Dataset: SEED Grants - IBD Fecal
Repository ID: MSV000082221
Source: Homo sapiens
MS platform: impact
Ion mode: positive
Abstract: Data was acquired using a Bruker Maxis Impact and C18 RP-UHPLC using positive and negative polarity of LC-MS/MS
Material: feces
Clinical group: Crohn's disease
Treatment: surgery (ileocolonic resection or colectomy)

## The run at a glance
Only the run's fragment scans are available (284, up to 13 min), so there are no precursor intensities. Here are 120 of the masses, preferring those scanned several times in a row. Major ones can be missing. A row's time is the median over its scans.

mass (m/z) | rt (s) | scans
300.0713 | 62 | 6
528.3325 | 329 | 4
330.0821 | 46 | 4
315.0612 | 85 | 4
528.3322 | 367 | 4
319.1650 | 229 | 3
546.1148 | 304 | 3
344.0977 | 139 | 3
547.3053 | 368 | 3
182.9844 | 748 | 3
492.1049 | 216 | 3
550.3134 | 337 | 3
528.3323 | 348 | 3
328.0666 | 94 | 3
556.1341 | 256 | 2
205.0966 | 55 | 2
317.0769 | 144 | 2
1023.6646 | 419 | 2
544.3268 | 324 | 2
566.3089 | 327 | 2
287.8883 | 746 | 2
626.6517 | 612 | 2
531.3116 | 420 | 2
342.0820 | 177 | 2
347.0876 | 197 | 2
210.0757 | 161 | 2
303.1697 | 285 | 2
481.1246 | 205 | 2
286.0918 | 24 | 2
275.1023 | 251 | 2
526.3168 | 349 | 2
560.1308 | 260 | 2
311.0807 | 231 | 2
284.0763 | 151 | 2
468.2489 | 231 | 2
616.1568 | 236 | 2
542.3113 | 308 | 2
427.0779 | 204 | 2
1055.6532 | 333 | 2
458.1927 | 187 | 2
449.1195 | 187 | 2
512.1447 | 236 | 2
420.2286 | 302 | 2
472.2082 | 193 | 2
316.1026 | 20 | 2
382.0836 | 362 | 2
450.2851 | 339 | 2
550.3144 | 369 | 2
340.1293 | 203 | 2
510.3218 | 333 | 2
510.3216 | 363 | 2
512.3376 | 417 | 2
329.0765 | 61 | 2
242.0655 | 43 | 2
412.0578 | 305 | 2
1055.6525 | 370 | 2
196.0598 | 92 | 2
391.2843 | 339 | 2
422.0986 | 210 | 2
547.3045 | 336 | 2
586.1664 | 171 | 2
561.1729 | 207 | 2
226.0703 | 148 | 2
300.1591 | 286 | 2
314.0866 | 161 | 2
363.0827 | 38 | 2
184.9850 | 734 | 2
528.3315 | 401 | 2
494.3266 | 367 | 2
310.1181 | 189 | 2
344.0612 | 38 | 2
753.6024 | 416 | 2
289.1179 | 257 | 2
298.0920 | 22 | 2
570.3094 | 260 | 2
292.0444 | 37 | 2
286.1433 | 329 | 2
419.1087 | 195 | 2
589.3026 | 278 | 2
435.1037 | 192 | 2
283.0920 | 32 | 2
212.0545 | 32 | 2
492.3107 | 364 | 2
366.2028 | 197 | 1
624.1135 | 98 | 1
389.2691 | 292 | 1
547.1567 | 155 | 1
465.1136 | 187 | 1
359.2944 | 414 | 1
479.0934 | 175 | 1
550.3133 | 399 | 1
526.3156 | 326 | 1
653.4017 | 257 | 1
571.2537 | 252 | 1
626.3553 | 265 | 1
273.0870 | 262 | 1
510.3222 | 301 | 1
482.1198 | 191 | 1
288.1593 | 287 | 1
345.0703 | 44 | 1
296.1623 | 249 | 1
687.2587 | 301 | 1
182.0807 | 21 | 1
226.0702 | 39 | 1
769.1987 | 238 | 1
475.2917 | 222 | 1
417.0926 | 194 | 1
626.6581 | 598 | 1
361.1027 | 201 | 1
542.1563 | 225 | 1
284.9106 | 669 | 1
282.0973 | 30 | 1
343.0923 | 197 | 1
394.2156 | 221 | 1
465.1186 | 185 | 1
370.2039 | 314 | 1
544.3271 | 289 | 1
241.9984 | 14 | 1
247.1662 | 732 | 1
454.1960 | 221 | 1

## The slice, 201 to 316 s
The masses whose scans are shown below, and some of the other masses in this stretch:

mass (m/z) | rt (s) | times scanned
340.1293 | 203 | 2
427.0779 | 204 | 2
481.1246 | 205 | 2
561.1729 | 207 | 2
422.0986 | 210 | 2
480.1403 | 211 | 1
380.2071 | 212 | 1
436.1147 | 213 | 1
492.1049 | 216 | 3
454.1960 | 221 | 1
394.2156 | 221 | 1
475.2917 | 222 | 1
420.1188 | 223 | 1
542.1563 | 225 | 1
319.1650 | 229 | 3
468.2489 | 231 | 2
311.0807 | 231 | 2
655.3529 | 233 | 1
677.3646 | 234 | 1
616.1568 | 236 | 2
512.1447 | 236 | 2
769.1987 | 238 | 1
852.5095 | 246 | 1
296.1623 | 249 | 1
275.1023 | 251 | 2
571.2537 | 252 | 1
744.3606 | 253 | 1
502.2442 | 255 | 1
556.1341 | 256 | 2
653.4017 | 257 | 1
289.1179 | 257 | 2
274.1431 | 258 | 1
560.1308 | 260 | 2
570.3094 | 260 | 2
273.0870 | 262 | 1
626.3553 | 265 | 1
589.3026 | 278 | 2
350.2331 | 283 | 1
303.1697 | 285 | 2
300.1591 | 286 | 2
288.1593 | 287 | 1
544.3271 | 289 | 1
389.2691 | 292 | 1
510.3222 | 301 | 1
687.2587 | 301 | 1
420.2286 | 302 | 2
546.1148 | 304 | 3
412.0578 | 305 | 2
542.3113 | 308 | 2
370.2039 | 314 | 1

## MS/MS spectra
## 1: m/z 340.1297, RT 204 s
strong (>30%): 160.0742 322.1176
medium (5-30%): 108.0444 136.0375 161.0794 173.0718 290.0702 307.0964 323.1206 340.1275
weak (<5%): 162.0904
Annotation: Precursor loses H2O to 322.1176. Fragments with one fitting formula: 108.0444 C6H6NO+. No formula scored well. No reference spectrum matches.

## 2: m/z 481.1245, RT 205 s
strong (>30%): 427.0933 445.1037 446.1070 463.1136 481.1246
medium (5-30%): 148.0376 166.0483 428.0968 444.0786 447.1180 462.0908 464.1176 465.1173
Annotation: Precursor loses H2O to 463.1136. Tentative formulas, best first: C22H21ClF3N4O3+, score 0.23; C21H21F3N4O4P+, score 0.12. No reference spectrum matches.

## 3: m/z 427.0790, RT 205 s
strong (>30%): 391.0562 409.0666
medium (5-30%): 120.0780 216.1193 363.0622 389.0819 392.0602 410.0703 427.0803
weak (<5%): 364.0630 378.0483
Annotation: Precursor loses H2O to 409.0666, 2 H2O to 391.0562. No formula scored well. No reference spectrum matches.

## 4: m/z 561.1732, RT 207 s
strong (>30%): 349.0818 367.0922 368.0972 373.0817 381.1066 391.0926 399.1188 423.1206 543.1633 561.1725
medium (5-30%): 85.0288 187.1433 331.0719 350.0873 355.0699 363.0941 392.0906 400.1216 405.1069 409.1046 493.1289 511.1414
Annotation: Precursor loses C6H10O5 to 399.1188, C6H12O6 to 381.1066. Fragments with one fitting formula: 85.0288 C4H5O2+. No formula scored well. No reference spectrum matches.

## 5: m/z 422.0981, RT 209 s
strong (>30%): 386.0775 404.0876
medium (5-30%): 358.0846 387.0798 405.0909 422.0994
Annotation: Best ion formula, uncertain: C21H16N3O7+.
Fragment ions: 422.0994 C21H16N3O7+ precursor | 404.0876 C21H14N3O6+ | 386.0775 C21H12N3O5+

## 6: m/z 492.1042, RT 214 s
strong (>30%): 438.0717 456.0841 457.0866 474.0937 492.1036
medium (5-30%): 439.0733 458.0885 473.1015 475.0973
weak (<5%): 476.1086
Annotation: Precursor loses 3 H2O to 438.0717. Tentative formulas, best first: C18H20F2N3O11+, score 0.21. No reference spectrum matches.

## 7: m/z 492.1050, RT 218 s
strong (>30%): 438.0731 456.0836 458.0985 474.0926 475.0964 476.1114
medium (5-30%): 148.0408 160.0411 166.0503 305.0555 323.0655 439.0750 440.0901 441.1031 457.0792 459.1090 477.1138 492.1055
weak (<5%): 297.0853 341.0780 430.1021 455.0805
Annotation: Precursor loses H2O to 474.0926, 2 H2O to 456.0836, 3 H2O to 438.0731. Tentative formulas, best first: C18H20F2N3O11+, score 0.19. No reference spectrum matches.

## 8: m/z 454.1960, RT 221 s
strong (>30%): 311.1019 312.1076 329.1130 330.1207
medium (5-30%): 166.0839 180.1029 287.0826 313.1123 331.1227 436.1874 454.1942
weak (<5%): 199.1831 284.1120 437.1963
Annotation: Tentative formulas, best first: C22H27F3N3O4+, score 0.15. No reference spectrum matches.

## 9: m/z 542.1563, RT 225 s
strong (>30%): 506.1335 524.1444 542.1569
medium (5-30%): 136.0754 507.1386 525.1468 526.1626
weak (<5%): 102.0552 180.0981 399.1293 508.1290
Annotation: Precursor loses H2O to 524.1444, 2 H2O to 506.1335. Fragments with one fitting formula: 136.0754 C8H10NO+. Tentative formulas, best first: C29H24N3O8+, score 0.19. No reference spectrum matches.

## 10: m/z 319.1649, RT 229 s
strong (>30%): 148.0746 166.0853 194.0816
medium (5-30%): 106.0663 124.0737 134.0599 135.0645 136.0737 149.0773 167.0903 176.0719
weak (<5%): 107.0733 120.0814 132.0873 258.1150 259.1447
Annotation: Ion C17H23N2O4+, likely [M+H]+ of C17H22N2O4; structure open. A better scan would help confirm this.
Fragment ions: 166.0853 C9H12NO2+ | 148.0746 C9H10NO+ | 134.0599 C8H8NO+

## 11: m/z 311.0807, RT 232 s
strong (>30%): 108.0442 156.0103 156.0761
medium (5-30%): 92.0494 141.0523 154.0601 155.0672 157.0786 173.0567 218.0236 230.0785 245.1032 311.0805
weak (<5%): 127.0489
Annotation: [M+H]+ of C12H14N4O4S, probably Sulfadimethoxine, COc1cc(NS(=O)(=O)c2ccc(N)cc2)nc(OC)n1. Likely class: Benzene and substituted derivatives.
Structure candidates for C12H14N4O4S [M+H]+, most likely first: Sulfadimethoxine, COc1cc(NS(=O)(=O)c2ccc(N)cc2)nc(OC)n1 (0.79) | sulphamoprine, COc1cc(OC)nc(NS(=O)(=O)c2ccc(N)cc2)n1 (0.09) | Sulfadoxine, COc1ncnc(NS(=O)(=O)c2ccc(N)cc2)c1OC (0.05) | something else (0.07)
Fragment ions: 311.0805 C12H15N4O4S+ precursor | 245.1032 C12H13N4O2+ | 156.0761 C6H10N3O2+ | 156.0103 C6H6NO2S+ | 154.0601 C6H8N3O2+ | 127.0489 C5H7N2O2+ | 108.0442 C6H6NO+ | 92.0494 C6H6N+

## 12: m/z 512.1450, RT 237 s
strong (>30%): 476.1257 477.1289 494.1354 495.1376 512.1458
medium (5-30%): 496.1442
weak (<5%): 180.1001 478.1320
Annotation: Tentative formulas, best first: C22H24F2N3O9+, score 0.23. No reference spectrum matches.

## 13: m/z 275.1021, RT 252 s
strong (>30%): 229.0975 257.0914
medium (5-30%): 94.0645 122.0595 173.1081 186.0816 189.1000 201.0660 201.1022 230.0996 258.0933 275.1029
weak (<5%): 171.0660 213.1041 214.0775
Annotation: Ion C14H15N2O4+, likely [M+H]+ of C14H14N2O4; structure open. A better scan would help confirm this.
Fragment ions: 275.1029 C14H15N2O4+ precursor | 257.0914 C14H13N2O3+ | 201.1022 C12H13N2O+ | 201.0660 C11H9N2O2+ | 122.0595 C7H8NO+ | 94.0645 C6H8N+

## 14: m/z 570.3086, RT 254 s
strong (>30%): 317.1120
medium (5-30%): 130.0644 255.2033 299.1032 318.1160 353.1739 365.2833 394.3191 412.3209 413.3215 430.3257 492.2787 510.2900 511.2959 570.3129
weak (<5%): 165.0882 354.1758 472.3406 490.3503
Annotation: Best ion formula, uncertain: C29H48NO8S+.
Fragment ions: 570.3129 C29H48NO8S+ precursor | 490.3503 C29H48NO5+ | 472.3406 C29H46NO4+ | 365.2833 C26H37O+ | 130.0644 C9H8N+

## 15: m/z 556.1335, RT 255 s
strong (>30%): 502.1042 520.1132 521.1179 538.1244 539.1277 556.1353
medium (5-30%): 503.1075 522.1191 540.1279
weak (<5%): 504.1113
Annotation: Tentative formulas, best first: C26H28ClNNaO9+, score 0.10. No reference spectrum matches.

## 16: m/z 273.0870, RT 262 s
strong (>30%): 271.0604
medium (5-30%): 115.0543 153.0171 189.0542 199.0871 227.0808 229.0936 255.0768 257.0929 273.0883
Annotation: Precursor loses CH2O2 to 227.0808, C2H2O3 to 199.0871. Fragments with one fitting formula: 115.0543 C9H7+. No formula scored well. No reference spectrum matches.

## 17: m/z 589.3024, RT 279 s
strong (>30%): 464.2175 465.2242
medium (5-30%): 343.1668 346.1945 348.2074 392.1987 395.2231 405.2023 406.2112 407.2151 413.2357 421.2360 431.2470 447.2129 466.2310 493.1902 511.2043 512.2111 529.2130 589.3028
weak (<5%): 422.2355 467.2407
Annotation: Ion C33H41N4O6+, likely [M+H]+ of C33H40N4O6; structure open. Likely class: Tetrapyrroles and derivatives.
Structure candidates for C33H40N4O6 [M+H]+, most likely first: CC=C1C(=CC2=NC(=Cc3[nH]c(CC4NC(=O)C(CC)=C4C)c(C)c3CCC(=O)O)C(CCC(=O)O)=C2C)NC(=O)C1C (in silico) (0.13) | something else (0.87)
Fragment ions: 589.3028 C33H41N4O6+ precursor | 466.2310 C26H32N3O5+ | 465.2242 C28H33O6+ | 431.2470 C31H31N2+ | 406.2112 C24H28N3O3+ | 392.1987 C28H26NO+ | 346.1945 C15H28N3O6+

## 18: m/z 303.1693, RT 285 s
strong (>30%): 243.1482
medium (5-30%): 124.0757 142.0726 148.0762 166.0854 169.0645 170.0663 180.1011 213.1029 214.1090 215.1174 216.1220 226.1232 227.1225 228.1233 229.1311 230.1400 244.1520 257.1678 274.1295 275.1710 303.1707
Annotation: [M+H]+ of C17H22N2O3; a weak lead is CCC1=C(C)C(=O)NC1=Cc1[nH]c(C)c(CCC(=O)O)c1C or something close to it. Likely class: Tetrapyrroles and derivatives.
Structure candidates for C17H22N2O3 [M+H]+, most likely first: CCC1=C(C)C(=O)NC1=Cc1[nH]c(C)c(CCC(=O)O)c1C (0.20) | CCC1=C(CC)C(=Cc2[nH]cc(CCC(=O)O)c2C)NC1=O (0.04) | CCC1=C(C)C(=O)NC1=Cc1cc(C)c(CCCC(=O)O)[nH]1 (0.03) | something else (0.73)
Fragment ions: 303.1707 C17H23N2O3+ precursor | 243.1482 C15H19N2O+ | 230.1400 C14H18N2O+• | 215.1174 C13H15N2O+ | 180.1011 C10H14NO2+ | 169.0645 C12H9O+ | 166.0854 C9H12NO2+ | 124.0757 C7H10NO+

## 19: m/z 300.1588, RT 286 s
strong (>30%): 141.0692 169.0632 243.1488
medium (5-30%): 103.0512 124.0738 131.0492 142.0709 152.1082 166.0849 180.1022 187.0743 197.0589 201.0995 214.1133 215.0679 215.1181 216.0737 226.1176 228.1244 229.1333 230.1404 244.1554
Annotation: Ion formula C18H22NO3+; adduct and structure open. A better scan would help confirm this. Some main peaks are unassigned, so the spectrum may be mixed.

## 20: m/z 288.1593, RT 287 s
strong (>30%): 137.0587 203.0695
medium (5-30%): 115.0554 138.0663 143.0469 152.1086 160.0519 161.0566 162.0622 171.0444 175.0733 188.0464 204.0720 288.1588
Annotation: Best ion formula, uncertain: C17H22NO3+. A better scan would help confirm this.
Fragment ions: 288.1588 C17H22NO3+ precursor | 203.0695 C12H11O3+ | 188.0464 C11H8O3+• | 137.0587 C8H9O2+

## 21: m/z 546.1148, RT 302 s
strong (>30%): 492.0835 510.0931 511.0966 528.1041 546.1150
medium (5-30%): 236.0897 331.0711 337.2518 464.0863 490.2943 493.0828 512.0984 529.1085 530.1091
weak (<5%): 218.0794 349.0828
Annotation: Ion C27H20N3O10+, likely [M+H]+ of C27H19N3O10; structure open.
Structure candidates for C27H19N3O10 [M+H]+, most likely first: O=C(O)c1cc(N=C2C=C(Nc3ccc(O)c(C(=O)O)c3)C(=Nc3ccc(O)c(C(=O)O)c3)C=C2O)ccc1O (0.16) | something else (0.84)
Fragment ions: 546.1150 C27H20N3O10+ precursor | 528.1041 C27H18N3O9+ | 510.0931 C27H16N3O8+ | 464.0863 C26H14N3O6+ | 331.0711 C19H11N2O4+ | 218.0794 C12H12NO3+

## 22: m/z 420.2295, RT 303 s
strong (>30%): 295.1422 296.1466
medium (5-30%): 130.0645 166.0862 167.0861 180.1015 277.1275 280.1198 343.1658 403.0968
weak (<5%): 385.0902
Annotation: Best ion formula, uncertain: C25H30N3O3+.
Fragment ions: 295.1422 C18H19N2O2+ | 180.1015 C10H14NO2+ | 166.0862 C9H12NO2+ | 130.0645 C9H8N+

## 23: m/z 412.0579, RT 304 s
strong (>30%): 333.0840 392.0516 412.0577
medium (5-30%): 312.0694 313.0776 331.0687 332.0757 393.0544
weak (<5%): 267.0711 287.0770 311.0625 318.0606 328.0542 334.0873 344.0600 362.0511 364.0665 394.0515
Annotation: Ion formula C17H13F3N3O4S+; adduct and structure open.

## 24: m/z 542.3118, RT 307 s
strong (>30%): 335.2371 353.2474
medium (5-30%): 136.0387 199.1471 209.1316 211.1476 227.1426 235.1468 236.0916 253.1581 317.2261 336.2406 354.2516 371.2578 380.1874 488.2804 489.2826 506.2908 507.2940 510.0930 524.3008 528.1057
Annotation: Precursor loses H2O to 524.3008. No formula scored well. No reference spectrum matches.

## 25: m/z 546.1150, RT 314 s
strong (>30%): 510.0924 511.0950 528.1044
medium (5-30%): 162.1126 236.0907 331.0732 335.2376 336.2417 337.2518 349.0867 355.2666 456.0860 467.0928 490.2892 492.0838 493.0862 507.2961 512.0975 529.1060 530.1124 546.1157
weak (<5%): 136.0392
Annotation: Ion formula C27H20N3O10+; adduct and structure open. A better scan would help confirm this.

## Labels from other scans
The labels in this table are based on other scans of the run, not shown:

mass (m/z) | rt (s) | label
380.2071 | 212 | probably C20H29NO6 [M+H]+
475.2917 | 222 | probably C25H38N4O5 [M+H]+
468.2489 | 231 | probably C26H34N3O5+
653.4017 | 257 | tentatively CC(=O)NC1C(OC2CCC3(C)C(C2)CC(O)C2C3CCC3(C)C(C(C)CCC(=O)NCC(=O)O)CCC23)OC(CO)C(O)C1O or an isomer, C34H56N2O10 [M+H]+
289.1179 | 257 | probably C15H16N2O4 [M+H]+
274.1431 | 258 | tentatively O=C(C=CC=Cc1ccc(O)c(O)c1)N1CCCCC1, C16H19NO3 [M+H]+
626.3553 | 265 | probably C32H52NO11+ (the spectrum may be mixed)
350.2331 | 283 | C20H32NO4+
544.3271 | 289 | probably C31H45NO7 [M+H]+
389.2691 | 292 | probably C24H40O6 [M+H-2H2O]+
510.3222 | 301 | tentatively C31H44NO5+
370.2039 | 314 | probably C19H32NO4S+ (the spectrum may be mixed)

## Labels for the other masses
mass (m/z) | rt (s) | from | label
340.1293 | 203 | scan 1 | unknown
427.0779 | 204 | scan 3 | unknown
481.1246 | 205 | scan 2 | unknown
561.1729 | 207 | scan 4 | unknown
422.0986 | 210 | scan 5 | tentatively C21H16N3O7+
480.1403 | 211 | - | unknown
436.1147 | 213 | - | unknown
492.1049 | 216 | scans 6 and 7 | unknown
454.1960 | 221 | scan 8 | unknown
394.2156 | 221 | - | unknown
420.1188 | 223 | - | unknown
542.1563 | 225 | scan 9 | unknown
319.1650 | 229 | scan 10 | probably C17H22N2O4 [M+H]+
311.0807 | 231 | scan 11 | likely Sulfadimethoxine, C12H14N4O4S [M+H]+, often an added standard
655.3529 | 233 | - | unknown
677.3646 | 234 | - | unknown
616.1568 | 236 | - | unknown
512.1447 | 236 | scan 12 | unknown
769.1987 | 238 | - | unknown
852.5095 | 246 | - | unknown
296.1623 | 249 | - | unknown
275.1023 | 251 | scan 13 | probably C14H14N2O4 [M+H]+
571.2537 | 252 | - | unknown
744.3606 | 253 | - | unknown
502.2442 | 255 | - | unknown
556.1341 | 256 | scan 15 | unknown
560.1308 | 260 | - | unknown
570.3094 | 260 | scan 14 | tentatively C29H48NO8S+
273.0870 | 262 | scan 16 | unknown
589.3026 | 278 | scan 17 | probably C33H40N4O6 [M+H]+
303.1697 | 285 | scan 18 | tentatively CCC1=C(C)C(=O)NC1=Cc1[nH]c(C)c(CCC(=O)O)c1C or an isomer, C17H22N2O3 [M+H]+
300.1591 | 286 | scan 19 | probably C18H22NO3+ (the spectrum may be mixed)
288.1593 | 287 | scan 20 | tentatively C17H22NO3+
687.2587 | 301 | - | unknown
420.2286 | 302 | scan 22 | tentatively C25H30N3O3+
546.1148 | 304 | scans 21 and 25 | probably C27H19N3O10 [M+H]+
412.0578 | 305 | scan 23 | probably C17H13F3N3O4S+
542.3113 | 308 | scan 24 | unknown